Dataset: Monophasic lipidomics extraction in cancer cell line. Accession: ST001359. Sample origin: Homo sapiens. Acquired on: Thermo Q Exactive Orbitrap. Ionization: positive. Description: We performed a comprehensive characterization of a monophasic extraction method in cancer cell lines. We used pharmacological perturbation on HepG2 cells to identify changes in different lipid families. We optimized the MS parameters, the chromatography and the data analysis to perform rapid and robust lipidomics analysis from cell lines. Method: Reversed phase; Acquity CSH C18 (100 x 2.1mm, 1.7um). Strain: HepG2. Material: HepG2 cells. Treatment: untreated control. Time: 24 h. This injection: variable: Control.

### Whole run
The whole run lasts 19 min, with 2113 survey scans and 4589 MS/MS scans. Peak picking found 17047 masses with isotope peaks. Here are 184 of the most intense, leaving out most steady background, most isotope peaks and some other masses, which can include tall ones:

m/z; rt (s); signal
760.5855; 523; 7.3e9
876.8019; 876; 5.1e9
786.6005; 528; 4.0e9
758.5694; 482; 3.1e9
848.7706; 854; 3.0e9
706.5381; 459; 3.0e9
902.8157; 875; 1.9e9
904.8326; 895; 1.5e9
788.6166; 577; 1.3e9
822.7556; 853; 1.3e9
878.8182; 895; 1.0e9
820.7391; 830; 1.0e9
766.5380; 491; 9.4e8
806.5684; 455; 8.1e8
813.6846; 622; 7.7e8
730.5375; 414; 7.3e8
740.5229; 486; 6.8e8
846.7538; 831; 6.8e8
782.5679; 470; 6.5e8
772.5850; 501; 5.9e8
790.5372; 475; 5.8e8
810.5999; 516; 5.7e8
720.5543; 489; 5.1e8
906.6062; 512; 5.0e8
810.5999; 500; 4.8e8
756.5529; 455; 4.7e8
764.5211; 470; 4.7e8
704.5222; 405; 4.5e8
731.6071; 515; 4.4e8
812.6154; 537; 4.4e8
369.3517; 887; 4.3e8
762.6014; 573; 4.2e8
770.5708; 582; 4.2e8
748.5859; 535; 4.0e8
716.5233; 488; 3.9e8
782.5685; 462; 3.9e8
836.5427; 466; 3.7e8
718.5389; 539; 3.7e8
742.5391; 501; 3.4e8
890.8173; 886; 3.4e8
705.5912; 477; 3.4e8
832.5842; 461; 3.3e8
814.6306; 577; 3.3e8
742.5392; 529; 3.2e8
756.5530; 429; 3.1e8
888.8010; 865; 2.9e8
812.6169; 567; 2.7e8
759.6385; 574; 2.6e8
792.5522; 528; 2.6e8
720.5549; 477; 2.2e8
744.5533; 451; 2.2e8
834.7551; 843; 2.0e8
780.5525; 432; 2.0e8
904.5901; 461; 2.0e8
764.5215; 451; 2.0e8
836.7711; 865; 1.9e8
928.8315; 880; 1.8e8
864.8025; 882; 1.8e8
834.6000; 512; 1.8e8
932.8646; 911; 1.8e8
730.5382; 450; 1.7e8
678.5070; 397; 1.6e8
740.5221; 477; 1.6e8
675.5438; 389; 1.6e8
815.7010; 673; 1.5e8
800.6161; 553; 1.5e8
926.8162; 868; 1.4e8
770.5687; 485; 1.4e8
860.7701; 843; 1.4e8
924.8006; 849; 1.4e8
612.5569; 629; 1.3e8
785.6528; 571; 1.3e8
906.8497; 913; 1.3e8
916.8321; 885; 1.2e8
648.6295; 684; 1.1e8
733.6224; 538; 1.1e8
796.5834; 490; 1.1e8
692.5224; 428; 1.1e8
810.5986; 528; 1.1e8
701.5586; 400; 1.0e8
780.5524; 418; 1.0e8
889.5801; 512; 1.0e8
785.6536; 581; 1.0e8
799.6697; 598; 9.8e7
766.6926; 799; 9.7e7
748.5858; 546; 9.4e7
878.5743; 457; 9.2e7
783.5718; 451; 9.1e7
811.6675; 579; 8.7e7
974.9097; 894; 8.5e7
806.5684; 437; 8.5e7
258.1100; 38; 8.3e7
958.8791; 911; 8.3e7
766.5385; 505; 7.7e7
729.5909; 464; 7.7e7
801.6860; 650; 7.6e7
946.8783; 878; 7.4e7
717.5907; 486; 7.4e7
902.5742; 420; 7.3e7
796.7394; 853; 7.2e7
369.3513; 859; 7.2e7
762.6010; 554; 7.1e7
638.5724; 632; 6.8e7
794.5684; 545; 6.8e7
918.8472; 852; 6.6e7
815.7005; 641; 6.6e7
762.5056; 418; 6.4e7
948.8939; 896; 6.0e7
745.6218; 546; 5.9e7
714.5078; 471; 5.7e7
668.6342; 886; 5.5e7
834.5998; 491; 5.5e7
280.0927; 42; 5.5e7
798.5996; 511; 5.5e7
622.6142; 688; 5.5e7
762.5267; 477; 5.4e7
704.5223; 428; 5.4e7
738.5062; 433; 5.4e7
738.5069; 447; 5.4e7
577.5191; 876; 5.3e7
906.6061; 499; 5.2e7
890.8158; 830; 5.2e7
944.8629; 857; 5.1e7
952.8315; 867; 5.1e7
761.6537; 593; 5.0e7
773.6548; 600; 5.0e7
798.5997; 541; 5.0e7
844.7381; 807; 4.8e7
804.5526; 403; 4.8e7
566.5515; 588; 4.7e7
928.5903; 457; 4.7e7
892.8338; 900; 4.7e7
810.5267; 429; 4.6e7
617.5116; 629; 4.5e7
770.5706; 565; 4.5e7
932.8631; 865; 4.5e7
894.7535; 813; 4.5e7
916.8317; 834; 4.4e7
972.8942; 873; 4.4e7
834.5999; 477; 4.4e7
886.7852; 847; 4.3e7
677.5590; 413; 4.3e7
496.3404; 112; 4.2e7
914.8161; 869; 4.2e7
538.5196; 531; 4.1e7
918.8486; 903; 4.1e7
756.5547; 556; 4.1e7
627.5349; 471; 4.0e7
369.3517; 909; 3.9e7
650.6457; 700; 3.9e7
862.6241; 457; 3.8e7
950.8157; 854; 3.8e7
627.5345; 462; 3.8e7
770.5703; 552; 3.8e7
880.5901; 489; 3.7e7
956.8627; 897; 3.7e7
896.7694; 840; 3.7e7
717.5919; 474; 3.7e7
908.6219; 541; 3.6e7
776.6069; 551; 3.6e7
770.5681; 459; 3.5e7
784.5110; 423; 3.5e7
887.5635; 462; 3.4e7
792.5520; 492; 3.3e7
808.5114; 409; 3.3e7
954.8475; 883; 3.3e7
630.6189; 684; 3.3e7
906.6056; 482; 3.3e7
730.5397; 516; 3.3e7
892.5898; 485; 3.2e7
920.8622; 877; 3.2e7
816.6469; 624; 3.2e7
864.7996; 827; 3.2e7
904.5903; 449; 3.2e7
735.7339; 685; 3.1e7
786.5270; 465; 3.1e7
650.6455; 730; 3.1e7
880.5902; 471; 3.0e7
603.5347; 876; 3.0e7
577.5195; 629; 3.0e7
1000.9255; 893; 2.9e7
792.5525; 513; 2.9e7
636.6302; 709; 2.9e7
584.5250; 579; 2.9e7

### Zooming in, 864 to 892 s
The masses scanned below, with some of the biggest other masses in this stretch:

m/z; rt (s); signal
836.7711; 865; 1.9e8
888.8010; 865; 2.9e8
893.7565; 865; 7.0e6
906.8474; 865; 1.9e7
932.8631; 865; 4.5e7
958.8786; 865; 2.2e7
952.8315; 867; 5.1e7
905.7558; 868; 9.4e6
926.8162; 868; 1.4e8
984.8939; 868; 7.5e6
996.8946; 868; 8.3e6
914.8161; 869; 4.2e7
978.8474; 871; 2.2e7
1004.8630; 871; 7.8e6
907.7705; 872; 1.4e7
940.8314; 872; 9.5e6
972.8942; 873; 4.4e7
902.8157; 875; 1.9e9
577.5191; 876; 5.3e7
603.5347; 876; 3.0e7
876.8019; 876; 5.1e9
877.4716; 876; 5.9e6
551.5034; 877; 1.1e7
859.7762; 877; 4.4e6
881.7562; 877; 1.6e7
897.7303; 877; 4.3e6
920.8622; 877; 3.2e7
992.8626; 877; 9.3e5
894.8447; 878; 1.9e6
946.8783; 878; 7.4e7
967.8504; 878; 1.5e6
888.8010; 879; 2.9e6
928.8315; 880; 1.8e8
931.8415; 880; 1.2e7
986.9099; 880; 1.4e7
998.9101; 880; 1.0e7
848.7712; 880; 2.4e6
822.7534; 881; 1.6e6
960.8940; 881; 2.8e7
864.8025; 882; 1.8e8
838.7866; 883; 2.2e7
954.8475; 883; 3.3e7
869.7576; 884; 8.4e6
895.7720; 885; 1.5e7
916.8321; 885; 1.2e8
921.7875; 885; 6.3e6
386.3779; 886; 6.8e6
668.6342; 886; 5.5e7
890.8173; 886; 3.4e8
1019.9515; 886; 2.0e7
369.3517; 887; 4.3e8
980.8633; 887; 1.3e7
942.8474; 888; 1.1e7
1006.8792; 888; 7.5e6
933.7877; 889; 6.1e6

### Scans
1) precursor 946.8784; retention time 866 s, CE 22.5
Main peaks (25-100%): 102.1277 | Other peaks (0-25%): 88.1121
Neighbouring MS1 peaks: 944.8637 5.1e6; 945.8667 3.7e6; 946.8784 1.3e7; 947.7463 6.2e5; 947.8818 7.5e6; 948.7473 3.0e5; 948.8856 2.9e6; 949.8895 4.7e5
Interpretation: Tentative composition C60H116NO6+.

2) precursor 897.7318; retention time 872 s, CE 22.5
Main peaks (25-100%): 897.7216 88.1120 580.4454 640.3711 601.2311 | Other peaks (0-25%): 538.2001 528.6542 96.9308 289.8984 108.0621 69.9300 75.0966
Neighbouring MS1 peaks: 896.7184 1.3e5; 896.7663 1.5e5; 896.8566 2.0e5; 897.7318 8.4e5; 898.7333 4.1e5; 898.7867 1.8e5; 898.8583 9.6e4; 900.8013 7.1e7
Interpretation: The ion is C55H102KO6+. This ion alone may not settle the call. Much of the strong signal is not assigned to this ion.

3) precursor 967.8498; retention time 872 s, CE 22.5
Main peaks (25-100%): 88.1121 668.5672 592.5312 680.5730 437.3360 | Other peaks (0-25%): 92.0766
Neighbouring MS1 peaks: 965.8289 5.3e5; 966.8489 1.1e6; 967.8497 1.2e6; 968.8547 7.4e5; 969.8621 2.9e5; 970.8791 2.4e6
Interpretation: Tentative composition C62H112NO6+. What was isolated is the M+1 isotope of that ion.

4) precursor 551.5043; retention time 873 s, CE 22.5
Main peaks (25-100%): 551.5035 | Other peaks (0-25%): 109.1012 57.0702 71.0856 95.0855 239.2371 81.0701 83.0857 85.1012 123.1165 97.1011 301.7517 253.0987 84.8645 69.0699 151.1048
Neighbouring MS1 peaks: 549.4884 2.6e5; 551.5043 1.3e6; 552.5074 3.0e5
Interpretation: The ion is C35H67O4+. Class: Glycerolipids.
Peak formulas, by exact mass:
- 57.0702 C4H9+
- 69.0699 C5H9+
- 71.0856 C5H11+
- 81.0701 C6H9+
- 83.0857 C6H11+
- 85.1012 C6H13+
- 95.0855 C7H11+
- 97.1011 C7H13+
- 109.1012 C8H13+
- 123.1165 C9H15+
- 239.2371 C16H31O+
- 551.5035 C35H67O4+ precursor

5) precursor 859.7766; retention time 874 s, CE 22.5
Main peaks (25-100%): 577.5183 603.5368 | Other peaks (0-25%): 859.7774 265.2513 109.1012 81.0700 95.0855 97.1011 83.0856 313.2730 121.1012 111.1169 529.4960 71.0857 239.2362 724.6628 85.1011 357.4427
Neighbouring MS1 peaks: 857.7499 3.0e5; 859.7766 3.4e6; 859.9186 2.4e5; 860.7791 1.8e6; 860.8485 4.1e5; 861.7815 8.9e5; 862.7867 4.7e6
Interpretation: Appears at about the same time as scan 2, and the two masses fit one molecule, C55H102O6, as [M+K]+ there and [M+H]+ here. That would make the ion C55H103O6+.
Peak formulas, by exact mass:
- 81.0700 C6H9+
- 83.0856 C6H11+
- 95.0855 C7H11+
- 97.1011 C7H13+
- 109.1012 C8H13+
- 121.1012 C9H13+
- 265.2513 C18H33O+
- 313.2730 C19H37O3+
- 577.5183 C37H69O4+
- 603.5368 C39H71O4+
- 859.7774 C55H103O6+ precursor

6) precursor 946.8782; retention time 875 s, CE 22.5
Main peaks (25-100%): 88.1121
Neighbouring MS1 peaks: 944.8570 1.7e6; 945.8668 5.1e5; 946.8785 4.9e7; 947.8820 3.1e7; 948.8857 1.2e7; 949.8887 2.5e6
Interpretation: Tentative composition C60H116NO6+. This scan alone may not settle the call.

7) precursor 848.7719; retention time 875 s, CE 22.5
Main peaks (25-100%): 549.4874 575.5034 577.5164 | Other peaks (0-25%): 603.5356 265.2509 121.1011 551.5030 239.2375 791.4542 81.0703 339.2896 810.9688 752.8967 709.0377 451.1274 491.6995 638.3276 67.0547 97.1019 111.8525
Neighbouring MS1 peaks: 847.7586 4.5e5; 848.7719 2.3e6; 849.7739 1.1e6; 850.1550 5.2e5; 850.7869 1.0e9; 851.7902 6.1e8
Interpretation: triacylglycerol; TG 50:2; C53H98O6; [M+NH4]+.
Peak formulas, by exact mass:
- 121.1011 C9H13+
- 549.4874 C35H65O4+
- 551.5030 C35H67O4+
- 575.5034 C37H67O4+
- 577.5164 C37H69O4+
- 603.5356 C39H71O4+

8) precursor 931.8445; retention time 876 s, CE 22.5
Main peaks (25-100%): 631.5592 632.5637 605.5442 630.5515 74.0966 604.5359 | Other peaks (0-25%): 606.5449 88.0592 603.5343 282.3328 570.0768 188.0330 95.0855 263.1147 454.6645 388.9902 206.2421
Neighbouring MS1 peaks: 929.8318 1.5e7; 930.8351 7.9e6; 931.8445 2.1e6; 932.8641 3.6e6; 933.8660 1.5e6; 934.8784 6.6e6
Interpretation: Tentative composition C58H111N2O6+. This ion alone may not settle the call.
Peak formulas, by exact mass:
- 74.0966 C4H12N+
- 95.0855 C7H11+
- 188.0330 C10H6NO3+
- 263.1147 C14H17NO4+•
- 603.5343 C39H71O4+
- 605.5442 C34H73N2O6+
- 631.5592 C36H75N2O6+
- 632.5637 C40H74NO4+

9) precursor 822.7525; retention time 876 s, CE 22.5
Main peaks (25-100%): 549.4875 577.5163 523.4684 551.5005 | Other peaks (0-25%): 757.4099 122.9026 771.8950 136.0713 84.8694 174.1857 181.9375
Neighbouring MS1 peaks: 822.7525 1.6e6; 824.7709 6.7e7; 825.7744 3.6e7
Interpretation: Lipid: TG 48:1 (C51H96O6, [M+NH4]+).
Peak formulas, by exact mass:
- 174.1857 C10H24NO+
- 549.4875 C35H65O4+
- 551.5005 C35H67O4+
- 577.5163 C37H69O4+

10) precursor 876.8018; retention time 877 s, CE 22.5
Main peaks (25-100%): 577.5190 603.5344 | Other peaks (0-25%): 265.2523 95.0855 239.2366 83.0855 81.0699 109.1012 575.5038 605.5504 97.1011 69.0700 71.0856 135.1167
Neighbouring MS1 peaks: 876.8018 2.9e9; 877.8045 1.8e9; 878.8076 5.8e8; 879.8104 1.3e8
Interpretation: Comes out with scan 5, and together they fit one molecule, C55H102O6, as [M+H]+ there and [M+NH4]+ here. triacylglycerol; TG 52:2; C55H102O6; [M+NH4]+.
Peak formulas, by exact mass:
- 95.0855 C7H11+
- 239.2366 C16H31O+
- 265.2523 C18H33O+
- 577.5190 C37H69O4+
- 603.5344 C39H71O4+

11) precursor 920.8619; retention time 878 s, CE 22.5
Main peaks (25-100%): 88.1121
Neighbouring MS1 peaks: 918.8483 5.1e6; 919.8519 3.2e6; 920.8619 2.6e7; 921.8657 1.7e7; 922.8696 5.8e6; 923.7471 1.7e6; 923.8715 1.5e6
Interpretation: Tentative composition C58H114NO6+. This scan alone may not settle the call.

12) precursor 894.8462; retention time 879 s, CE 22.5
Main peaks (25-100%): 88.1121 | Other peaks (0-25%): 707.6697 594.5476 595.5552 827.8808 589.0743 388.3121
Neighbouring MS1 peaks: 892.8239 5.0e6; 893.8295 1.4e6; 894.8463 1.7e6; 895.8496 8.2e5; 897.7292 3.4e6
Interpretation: Tentative composition C56H112NO6+. Class: Glycerolipids.

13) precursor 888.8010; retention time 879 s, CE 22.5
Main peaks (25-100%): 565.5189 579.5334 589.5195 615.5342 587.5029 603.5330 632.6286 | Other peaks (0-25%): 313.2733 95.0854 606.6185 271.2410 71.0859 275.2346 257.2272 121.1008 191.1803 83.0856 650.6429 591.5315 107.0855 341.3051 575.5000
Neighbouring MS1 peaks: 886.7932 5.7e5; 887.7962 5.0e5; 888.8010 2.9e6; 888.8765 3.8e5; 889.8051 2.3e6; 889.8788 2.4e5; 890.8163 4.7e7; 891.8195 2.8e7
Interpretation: Lipid: TG 53:3 (C56H102O6, [M+NH4]+).
Peak formulas, by exact mass:
- 71.0859 C5H11+
- 83.0856 C6H11+
- 95.0854 C7H11+
- 107.0855 C8H11+
- 121.1008 C9H13+
- 191.1803 C14H23+
- 257.2272 C19H29+
- 271.2410 C20H31+
- 313.2733 C19H37O3+
- 341.3051 C21H41O3+
- 565.5189 C36H69O4+
- 575.5000 C37H67O4+
- 579.5334 C37H71O4+
- 587.5029 C38H67O4+
- 589.5195 C38H69O4+
- 591.5315 C38H71O4+
- 603.5330 C39H71O4+
- 606.6185 C40H80NO2+
- 615.5342 C40H71O4+
- 650.6429 C42H84NO3+

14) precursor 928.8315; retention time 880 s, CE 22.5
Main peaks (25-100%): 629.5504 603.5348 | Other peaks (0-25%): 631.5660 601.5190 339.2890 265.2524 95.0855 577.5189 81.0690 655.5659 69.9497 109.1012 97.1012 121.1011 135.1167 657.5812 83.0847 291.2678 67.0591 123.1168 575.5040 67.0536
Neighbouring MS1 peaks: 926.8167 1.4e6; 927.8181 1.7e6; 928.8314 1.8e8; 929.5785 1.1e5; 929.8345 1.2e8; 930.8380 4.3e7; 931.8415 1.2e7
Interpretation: triacylglycerol; TG 56:4; C59H106O6; [M+NH4]+.
Peak formulas, by exact mass:
- 81.0690 C6H9+
- 83.0847 C6H11+
- 95.0855 C7H11+
- 97.1012 C7H13+
- 109.1012 C8H13+
- 121.1011 C9H13+
- 135.1167 C10H15+
- 265.2524 C18H33O+
- 339.2890 C21H39O3+
- 577.5189 C37H69O4+
- 601.5190 C39H69O4+
- 603.5348 C39H71O4+
- 629.5504 C41H73O4+
- 631.5660 C41H75O4+
- 655.5659 C43H75O4+
- 657.5812 C43H77O4+

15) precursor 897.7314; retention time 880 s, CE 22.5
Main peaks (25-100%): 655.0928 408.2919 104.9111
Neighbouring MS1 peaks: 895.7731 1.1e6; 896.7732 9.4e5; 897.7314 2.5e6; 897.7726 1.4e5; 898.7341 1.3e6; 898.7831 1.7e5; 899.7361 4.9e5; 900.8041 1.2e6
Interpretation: Elutes with scan 10, and together they fit one molecule, C55H102O6, as [M+NH4]+ there and [M+K]+ here. That would make the ion C55H102KO6+.

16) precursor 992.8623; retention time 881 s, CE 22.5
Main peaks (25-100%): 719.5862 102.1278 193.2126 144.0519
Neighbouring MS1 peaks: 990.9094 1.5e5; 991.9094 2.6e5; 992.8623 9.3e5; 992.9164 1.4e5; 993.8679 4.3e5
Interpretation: Tentative composition C62H115NNaO6+. This ion alone may not settle the call.
Peak formulas, by exact mass:
- 102.1278 C6H16N+

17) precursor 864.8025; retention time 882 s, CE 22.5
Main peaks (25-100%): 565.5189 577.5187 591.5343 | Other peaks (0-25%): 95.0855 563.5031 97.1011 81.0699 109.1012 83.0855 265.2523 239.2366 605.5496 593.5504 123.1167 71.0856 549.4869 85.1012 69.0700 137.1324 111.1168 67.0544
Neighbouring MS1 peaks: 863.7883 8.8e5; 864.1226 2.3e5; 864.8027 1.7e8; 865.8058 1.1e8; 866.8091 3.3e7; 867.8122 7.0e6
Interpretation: Level 3: TG 51:1 | C54H102O6 | [M+NH4]+. Only the total of carbons and double bonds is known.
Peak formulas, by exact mass:
- 81.0699 C6H9+
- 83.0855 C6H11+
- 95.0855 C7H11+
- 97.1011 C7H13+
- 109.1012 C8H13+
- 239.2366 C16H31O+
- 265.2523 C18H33O+
- 563.5031 C36H67O4+
- 565.5189 C36H69O4+
- 577.5187 C37H69O4+
- 591.5343 C38H71O4+
- 605.5496 C39H73O4+

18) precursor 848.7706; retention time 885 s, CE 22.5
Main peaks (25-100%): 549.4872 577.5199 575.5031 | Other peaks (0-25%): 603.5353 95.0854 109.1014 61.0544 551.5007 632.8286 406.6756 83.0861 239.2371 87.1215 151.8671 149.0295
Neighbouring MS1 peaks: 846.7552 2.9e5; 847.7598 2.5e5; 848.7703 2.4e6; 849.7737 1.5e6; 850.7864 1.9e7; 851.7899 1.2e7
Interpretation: Lipid: TG 50:2 (C53H98O6, [M+NH4]+).
Peak formulas, by exact mass:
- 95.0854 C7H11+
- 109.1014 C8H13+
- 549.4872 C35H65O4+
- 575.5031 C37H67O4+
- 577.5199 C37H69O4+
- 603.5353 C39H71O4+

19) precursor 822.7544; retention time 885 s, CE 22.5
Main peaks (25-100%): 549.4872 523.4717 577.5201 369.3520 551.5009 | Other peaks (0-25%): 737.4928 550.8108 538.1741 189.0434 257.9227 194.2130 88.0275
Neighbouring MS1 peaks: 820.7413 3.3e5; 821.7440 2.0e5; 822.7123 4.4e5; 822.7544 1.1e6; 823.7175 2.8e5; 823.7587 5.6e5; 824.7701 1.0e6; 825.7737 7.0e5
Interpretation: Level 3: TG 48:1 | C51H96O6 | [M+NH4]+.
Peak formulas, by exact mass:
- 369.3520 C27H45+
- 523.4717 C33H63O4+
- 549.4872 C35H65O4+
- 551.5009 C35H67O4+
- 577.5201 C37H69O4+

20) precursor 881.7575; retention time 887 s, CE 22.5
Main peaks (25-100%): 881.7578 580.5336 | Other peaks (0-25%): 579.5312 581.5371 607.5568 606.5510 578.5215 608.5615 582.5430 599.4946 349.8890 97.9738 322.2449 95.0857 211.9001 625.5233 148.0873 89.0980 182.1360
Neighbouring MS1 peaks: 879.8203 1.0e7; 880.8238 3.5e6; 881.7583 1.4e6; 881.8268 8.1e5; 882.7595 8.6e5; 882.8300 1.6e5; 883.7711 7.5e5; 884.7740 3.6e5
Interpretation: Elutes with scan 10, and the two masses fit one molecule, C55H102O6, as [M+NH4]+ there and [M+Na]+ here. The ion is then C55H102NaO6+.

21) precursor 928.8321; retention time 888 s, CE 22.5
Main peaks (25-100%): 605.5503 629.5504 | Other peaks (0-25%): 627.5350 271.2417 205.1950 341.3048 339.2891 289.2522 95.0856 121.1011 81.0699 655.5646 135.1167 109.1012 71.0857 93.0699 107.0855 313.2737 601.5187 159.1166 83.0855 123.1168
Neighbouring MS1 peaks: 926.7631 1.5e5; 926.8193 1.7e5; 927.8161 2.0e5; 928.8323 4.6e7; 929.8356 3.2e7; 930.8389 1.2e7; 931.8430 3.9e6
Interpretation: Lipid: TG 56:4 (C59H106O6, [M+NH4]+).
Peak formulas, by exact mass:
- 71.0857 C5H11+
- 81.0699 C6H9+
- 83.0855 C6H11+
- 93.0699 C7H9+
- 95.0856 C7H11+
- 107.0855 C8H11+
- 109.1012 C8H13+
- 121.1011 C9H13+
- 123.1168 C9H15+
- 135.1167 C10H15+
- 159.1166 C12H15+
- 205.1950 C15H25+
- 271.2417 C20H31+
- 289.2522 C20H33O+
- 313.2737 C19H37O3+
- 339.2891 C21H39O3+
- 341.3048 C21H41O3+
- 601.5187 C39H69O4+
- 605.5503 C39H73O4+
- 627.5350 C41H71O4+
- 629.5504 C41H73O4+
- 655.5646 C43H75O4+

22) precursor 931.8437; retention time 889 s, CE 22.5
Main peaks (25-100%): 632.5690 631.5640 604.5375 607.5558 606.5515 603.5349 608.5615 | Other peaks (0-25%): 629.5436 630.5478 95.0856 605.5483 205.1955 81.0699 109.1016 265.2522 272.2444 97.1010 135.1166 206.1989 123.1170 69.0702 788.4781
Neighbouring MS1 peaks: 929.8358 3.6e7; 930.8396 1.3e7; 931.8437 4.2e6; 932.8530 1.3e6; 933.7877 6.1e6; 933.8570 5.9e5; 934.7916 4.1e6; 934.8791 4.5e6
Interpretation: The ion is C58H111N2O6+. This ion alone may not settle the call.
Peak formulas, by exact mass:
- 69.0702 C5H9+
- 81.0699 C6H9+
- 95.0856 C7H11+
- 97.1010 C7H13+
- 109.1016 C8H13+
- 123.1170 C9H15+
- 135.1166 C10H15+
- 205.1955 C15H25+
- 265.2522 C18H33O+
- 603.5349 C39H71O4+
- 608.5615 C38H74NO4+
- 629.5436 C36H73N2O6+
- 630.5478 C40H72NO4+

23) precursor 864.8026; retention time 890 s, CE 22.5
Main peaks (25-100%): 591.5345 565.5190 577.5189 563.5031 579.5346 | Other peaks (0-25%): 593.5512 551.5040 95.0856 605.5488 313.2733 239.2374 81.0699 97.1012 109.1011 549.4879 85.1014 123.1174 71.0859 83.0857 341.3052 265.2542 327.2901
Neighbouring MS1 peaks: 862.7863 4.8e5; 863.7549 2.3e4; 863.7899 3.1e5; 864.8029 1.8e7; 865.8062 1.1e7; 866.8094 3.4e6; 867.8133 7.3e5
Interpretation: [M+NH4]+ of TG 51:1, C54H102O6 (rule-based lipid annotation).
Peak formulas, by exact mass:
- 71.0859 C5H11+
- 81.0699 C6H9+
- 83.0857 C6H11+
- 85.1014 C6H13+
- 95.0856 C7H11+
- 97.1012 C7H13+
- 109.1011 C8H13+
- 123.1174 C9H15+
- 239.2374 C16H31O+
- 265.2542 C18H33O+
- 313.2733 C19H37O3+
- 341.3052 C21H41O3+
- 549.4879 C35H65O4+
- 551.5040 C35H67O4+
- 563.5031 C36H67O4+
- 565.5190 C36H69O4+
- 577.5189 C37H69O4+
- 579.5346 C37H71O4+
- 591.5345 C38H71O4+
- 593.5512 C38H73O4+
- 605.5488 C39H73O4+

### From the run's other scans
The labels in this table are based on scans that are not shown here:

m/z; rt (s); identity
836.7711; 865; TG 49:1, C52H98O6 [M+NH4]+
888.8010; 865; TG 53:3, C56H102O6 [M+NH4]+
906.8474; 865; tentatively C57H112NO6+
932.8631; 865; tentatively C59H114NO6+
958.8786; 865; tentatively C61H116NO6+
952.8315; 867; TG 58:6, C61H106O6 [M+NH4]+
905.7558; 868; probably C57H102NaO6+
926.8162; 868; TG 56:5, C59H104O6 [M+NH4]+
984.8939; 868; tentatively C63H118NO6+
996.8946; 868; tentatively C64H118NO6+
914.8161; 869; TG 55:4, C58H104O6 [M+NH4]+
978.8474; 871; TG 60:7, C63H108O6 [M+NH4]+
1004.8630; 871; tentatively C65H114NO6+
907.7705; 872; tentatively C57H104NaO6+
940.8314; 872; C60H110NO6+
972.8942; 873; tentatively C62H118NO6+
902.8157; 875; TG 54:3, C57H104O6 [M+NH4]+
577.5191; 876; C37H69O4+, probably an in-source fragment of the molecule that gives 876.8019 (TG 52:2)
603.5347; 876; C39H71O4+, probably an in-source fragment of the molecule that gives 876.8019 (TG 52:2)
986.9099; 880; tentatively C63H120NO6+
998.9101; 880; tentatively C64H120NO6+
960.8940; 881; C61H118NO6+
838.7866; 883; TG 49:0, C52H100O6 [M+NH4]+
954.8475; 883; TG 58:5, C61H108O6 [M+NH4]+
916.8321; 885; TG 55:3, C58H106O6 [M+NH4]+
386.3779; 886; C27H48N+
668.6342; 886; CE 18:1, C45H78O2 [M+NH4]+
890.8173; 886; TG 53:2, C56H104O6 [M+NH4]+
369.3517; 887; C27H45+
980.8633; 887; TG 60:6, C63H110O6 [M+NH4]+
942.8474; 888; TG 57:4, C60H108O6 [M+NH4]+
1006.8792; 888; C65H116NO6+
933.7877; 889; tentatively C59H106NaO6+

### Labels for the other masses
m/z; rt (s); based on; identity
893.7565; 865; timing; probably [M+Na]+ of the molecule that gives 888.8010 (TG 53:3)
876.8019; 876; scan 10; TG 52:2, C55H102O6 [M+NH4]+
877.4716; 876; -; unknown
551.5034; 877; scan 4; C35H67O4+
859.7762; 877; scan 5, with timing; probably [M+H]+ of the molecule that gives 876.8019 (TG 52:2)
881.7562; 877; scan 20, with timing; probably [M+Na]+ of the molecule that gives 876.8019 (TG 52:2)
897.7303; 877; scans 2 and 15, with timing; probably [M+K]+ of the molecule that gives 876.8019 (TG 52:2)
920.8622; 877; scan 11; tentatively C58H114NO6+
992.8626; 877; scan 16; tentatively C62H115NNaO6+
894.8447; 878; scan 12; tentatively C56H112NO6+
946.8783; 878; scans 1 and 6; tentatively C60H116NO6+
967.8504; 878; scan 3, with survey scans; probably an isotope peak of 966.8480
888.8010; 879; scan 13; TG 53:3, C56H102O6 [M+NH4]+
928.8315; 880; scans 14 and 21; TG 56:4, C59H106O6 [M+NH4]+
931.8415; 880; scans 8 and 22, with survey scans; probably an isotope peak of 928.8315, and not the ion that its scan alone suggests
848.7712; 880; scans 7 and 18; TG 50:2, C53H98O6 [M+NH4]+
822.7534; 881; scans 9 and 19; TG 48:1, C51H96O6 [M+NH4]+
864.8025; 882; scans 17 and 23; TG 51:1, C54H102O6 [M+NH4]+
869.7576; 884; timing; probably [M+Na]+ of the molecule that gives 864.8025 (TG 51:1)
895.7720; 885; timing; probably [M+Na]+ of the molecule that gives 890.8173 (TG 53:2)
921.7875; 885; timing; probably [M+Na]+ of the molecule that gives 916.8321 (TG 55:3)
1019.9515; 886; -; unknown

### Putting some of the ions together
- At 865 s, 2 masses probably come from one molecule, TG 53:3 (C56H102O6): 888.8010 [M+NH4]+ and 893.7565 [M+Na]+.
- At 876 s, 6 masses probably come from one molecule, TG 52:2 (C55H102O6): 876.8019 [M+NH4]+, 859.7762 [M+H]+, 881.7562 [M+Na]+, 897.7303 [M+K]+, 577.5191 fragment and 603.5347 fragment.
- At 882 s, 2 masses probably come from one molecule, TG 51:1 (C54H102O6): 864.8025 [M+NH4]+ and 869.7576 [M+Na]+.
- At 885 s, 2 masses probably come from one molecule, TG 55:3 (C58H106O6): 916.8321 [M+NH4]+ and 921.7875 [M+Na]+.
- At 886 s, 2 masses probably come from one molecule, TG 53:2 (C56H104O6): 890.8173 [M+NH4]+ and 895.7720 [M+Na]+.